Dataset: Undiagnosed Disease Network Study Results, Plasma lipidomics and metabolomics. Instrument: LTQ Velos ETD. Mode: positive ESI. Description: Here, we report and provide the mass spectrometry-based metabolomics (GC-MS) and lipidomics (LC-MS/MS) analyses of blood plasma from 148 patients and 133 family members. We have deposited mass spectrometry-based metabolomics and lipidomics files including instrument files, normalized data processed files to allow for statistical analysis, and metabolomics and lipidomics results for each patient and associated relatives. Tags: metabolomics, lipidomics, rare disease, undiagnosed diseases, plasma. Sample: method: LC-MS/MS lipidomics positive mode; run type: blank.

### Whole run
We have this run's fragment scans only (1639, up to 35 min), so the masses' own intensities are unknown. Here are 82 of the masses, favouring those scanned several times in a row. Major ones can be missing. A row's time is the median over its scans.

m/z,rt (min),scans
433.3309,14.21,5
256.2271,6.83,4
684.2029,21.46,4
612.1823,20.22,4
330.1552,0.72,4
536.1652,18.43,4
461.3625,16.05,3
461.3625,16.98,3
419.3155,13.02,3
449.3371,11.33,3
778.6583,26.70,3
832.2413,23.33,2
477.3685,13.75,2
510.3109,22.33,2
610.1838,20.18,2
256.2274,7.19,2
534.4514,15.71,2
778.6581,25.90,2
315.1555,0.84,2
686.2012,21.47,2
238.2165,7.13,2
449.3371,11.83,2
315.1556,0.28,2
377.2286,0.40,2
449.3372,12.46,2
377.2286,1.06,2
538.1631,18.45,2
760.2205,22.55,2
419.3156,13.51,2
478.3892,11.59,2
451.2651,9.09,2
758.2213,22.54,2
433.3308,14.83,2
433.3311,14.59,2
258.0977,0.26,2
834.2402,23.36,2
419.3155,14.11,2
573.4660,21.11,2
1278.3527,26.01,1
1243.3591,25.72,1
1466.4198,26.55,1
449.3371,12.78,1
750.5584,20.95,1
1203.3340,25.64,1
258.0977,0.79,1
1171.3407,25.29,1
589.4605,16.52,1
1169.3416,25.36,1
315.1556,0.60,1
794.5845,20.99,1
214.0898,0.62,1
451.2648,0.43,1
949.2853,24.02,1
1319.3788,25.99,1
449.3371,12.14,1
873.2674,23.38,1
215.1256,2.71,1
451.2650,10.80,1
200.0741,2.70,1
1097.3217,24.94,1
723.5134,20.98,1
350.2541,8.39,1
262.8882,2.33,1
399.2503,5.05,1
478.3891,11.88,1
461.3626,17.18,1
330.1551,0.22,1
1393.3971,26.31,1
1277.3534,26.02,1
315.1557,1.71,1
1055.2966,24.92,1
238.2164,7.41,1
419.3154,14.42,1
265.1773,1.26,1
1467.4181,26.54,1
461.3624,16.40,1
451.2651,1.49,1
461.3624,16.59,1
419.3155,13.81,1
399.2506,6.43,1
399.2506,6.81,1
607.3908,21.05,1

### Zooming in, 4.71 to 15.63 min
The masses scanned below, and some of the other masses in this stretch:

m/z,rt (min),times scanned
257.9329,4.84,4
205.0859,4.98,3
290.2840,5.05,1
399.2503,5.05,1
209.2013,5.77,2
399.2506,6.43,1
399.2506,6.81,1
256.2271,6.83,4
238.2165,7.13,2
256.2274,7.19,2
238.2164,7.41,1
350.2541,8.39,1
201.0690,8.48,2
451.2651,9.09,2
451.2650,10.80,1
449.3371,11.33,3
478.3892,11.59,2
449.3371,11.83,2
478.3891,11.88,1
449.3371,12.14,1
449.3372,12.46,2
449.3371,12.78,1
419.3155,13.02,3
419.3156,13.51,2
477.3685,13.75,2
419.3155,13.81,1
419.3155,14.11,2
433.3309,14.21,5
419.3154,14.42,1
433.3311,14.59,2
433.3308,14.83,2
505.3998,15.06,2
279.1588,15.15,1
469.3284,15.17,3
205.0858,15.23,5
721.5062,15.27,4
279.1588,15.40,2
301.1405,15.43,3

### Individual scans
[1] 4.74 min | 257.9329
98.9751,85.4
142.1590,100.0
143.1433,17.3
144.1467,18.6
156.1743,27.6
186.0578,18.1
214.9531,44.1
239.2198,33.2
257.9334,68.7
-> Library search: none. No formula scored well.

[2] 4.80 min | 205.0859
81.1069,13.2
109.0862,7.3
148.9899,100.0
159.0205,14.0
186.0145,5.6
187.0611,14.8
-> Ion formula probably C12H13O3+. This scan alone may not settle the call. Some main peaks are unassigned, so the spectrum may be mixed.

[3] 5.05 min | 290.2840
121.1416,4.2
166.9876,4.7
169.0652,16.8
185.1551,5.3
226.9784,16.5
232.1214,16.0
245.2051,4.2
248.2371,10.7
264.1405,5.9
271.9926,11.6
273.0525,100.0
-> Ion formula probably C20H36N+. Some main peaks are unassigned, so the spectrum may be mixed.

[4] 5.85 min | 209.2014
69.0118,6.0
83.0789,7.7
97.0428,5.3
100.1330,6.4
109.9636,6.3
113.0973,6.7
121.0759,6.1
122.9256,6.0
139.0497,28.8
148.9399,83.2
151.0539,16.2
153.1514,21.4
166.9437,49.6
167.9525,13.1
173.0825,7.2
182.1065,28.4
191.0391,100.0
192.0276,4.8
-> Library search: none. No formula scored well.

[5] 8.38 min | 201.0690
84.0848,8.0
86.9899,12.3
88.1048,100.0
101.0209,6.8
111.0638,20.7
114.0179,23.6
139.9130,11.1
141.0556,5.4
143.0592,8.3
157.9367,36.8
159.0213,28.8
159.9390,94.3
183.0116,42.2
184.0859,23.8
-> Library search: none. No formula scored well. Precursor loses C3H6 to 159.0213.

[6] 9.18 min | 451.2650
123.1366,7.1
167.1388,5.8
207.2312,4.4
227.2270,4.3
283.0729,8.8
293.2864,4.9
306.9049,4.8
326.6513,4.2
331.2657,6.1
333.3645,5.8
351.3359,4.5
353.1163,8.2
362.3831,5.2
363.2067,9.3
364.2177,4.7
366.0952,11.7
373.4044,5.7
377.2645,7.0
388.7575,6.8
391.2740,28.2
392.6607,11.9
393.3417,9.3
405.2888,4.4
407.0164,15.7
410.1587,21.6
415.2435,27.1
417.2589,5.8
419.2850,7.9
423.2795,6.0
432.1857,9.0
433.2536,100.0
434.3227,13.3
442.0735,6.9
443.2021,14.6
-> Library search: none. Candidate ion formulas, none certain: C24H39N2O4S+ 0.11. Precursor loses H2O to 433.2536, 2 H2O to 415.2435.

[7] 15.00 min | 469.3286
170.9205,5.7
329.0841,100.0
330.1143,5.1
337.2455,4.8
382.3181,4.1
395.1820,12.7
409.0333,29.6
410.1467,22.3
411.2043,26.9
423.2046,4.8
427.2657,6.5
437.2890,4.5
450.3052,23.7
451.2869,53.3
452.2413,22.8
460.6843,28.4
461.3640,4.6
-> Ion formula probably C28H46NaO4+. Another ion of the same compound would help confirm this.

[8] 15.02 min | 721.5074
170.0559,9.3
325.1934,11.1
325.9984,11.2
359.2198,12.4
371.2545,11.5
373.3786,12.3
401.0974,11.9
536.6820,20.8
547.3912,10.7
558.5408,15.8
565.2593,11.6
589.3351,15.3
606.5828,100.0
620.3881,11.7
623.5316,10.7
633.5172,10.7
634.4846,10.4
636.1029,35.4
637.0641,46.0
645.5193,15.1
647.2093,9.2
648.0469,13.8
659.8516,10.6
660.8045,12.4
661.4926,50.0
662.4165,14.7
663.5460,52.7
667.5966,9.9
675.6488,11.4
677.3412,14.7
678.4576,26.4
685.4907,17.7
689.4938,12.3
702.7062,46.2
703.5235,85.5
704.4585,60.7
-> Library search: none. No formula scored well. Precursor loses 2 H2O to 685.4907, H3PO4 to 623.5316.

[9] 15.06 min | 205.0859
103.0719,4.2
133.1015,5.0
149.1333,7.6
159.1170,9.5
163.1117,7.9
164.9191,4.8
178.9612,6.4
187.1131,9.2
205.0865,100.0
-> Ion formula probably C12H13O3+. This scan alone may not settle the call.

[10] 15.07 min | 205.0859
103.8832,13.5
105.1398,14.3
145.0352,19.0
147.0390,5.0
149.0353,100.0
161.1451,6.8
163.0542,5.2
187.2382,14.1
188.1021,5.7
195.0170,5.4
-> Ion formula probably C12H13O3+. This scan alone may not settle the call. Some main peaks are unassigned, so the spectrum may be mixed.

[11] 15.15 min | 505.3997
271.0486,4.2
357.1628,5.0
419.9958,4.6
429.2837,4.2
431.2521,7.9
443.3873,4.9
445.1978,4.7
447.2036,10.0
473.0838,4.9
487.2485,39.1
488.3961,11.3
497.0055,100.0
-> Ion formula probably C30H53N2O4+. This scan alone may not settle the call. Some main peaks are unassigned, so the spectrum may be mixed.

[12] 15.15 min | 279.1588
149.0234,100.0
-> Likely formula C16H22O4 ([M+H]+, ion C16H23O4+). This scan alone may not settle the call.
Fragment ions:
  149.0234: C8H5O3+ loss of C8H18O
Ranked candidates for C16H22O4 [M+H]+:
  Dibutyl phthalate, CCCCOC(=O)c1ccccc1C(=O)OCCCC (0.25)
  Octyl hydrogen phthalate, CCCCCCCCOC(=O)c1ccccc1C(=O)O (0.06)
  Diisobutyl phthalate, CC(C)COC(=O)c1ccccc1C(=O)OCC(C)C (0.06)
  not listed (0.63)

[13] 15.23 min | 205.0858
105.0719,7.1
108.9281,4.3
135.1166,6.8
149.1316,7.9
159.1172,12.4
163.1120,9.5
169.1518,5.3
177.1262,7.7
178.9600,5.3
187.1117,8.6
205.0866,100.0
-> Ion formula probably C12H13O3+. This scan alone may not settle the call.

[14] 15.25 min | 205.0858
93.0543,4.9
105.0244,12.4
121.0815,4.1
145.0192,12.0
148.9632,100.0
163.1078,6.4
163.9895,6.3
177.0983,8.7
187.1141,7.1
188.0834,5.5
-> Ion formula probably C12H13O3+. This scan alone may not settle the call. Some main peaks are unassigned, so the spectrum may be mixed.

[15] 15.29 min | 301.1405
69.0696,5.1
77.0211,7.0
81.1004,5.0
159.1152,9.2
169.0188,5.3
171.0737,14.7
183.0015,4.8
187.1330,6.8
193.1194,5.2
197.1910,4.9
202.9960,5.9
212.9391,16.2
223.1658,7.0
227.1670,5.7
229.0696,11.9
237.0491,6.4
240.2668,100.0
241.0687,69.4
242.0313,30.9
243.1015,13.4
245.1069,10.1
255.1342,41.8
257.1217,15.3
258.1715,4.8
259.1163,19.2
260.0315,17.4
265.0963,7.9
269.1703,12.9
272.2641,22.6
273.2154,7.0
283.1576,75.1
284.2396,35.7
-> Ion formula probably C16H22NaO4+. Another ion of the same compound would help confirm this. Some main peaks are unassigned, so the spectrum may be mixed.

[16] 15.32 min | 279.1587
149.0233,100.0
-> Likely formula C16H22O4 ([M+H]+, ion C16H23O4+). Likely class: Benzene and substituted derivatives. This scan alone may not settle the call.
Fragment ions:
  149.0233: C8H5O3+ loss of C8H18O
Ranked candidates for C16H22O4 [M+H]+:
  Dibutyl phthalate, CCCCOC(=O)c1ccccc1C(=O)OCCCC (0.25)
  Diisobutyl phthalate, CC(C)COC(=O)c1ccccc1C(=O)OCC(C)C (0.06)
  Octyl hydrogen phthalate, CCCCCCCCOC(=O)c1ccccc1C(=O)O (0.04)
  not listed (0.65)

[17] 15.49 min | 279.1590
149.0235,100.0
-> Likely formula C16H22O4 ([M+H]+, ion C16H23O4+). Likely class: Benzene and substituted derivatives. This scan alone may not settle the call.
Fragment ions:
  149.0235: C8H5O3+ loss of C8H18O
Ranked candidates for C16H22O4 [M+H]+:
  Dibutyl phthalate, CCCCOC(=O)c1ccccc1C(=O)OCCCC (0.29)
  Diisobutyl phthalate, CC(C)COC(=O)c1ccccc1C(=O)OCC(C)C (0.04)
  Octyl hydrogen phthalate, CCCCCCCCOC(=O)c1ccccc1C(=O)O (0.04)
  not listed (0.63)

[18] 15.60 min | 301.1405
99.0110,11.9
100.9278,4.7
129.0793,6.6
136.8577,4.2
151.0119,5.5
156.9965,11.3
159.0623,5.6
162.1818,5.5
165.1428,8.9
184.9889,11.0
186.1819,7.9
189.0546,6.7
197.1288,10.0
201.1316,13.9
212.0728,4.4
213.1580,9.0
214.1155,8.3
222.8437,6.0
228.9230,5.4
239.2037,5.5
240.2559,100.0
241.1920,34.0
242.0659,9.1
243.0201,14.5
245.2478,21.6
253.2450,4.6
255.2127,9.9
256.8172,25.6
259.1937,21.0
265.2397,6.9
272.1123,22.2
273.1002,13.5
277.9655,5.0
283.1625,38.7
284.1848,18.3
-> Ion formula probably C16H22NaO4+. This scan alone may not settle the call. Some main peaks are unassigned, so the spectrum may be mixed.

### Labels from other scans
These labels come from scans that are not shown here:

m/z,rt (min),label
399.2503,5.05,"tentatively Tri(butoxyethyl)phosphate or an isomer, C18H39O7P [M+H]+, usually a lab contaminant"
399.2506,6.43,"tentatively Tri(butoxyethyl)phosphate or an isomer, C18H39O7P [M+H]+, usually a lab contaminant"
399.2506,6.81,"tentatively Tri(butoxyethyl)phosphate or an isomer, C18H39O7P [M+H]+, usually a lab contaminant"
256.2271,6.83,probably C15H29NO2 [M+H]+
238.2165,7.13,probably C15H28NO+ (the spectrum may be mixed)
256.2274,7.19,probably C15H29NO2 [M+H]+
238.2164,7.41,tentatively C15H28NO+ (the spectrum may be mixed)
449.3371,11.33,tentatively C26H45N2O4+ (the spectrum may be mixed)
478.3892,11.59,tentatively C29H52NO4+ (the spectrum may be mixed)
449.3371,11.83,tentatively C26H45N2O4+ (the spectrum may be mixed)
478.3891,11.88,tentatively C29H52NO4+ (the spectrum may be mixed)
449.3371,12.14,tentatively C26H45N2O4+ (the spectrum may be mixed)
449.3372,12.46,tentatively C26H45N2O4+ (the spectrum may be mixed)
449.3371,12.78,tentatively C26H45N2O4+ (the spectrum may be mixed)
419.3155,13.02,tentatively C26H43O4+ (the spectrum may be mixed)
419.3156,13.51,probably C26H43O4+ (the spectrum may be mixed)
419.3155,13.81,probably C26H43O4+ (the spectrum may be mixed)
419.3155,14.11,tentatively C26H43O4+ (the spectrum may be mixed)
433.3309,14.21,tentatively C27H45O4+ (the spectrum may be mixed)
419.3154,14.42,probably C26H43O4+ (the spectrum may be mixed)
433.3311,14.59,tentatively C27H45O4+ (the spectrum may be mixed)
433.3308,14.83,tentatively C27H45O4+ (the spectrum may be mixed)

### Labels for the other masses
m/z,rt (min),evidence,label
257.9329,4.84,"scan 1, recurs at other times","no label (perhaps background, or a peak's tail)"
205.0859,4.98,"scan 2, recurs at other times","tentatively C12H13O3+ (the spectrum may be mixed) (perhaps background, or a peak's tail)"
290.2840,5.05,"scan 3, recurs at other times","tentatively C20H36N+ (the spectrum may be mixed) (perhaps background, or a peak's tail)"
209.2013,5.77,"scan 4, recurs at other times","no label (perhaps background, or a peak's tail)"
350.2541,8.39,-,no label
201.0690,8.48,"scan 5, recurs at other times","no label (perhaps background, or a peak's tail)"
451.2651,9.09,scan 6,no label
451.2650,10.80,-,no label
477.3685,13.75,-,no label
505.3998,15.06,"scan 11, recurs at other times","tentatively C30H53N2O4+ (the spectrum may be mixed) (perhaps background, or a peak's tail)"
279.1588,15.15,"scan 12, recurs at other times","probably C16H22O4 [M+H]+ (perhaps background, or a peak's tail)"
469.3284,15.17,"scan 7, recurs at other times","tentatively C28H46NaO4+ (perhaps background, or a peak's tail)"
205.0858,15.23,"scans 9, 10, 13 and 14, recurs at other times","tentatively C12H13O3+ (perhaps background, or a peak's tail)"
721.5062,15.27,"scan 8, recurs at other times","no label (perhaps background, or a peak's tail)"
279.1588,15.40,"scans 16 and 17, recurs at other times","probably C16H22O4 [M+H]+ (perhaps background, or a peak's tail)"
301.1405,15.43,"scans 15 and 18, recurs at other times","tentatively C16H22NaO4+ (the spectrum may be mixed) (perhaps background, or a peak's tail)"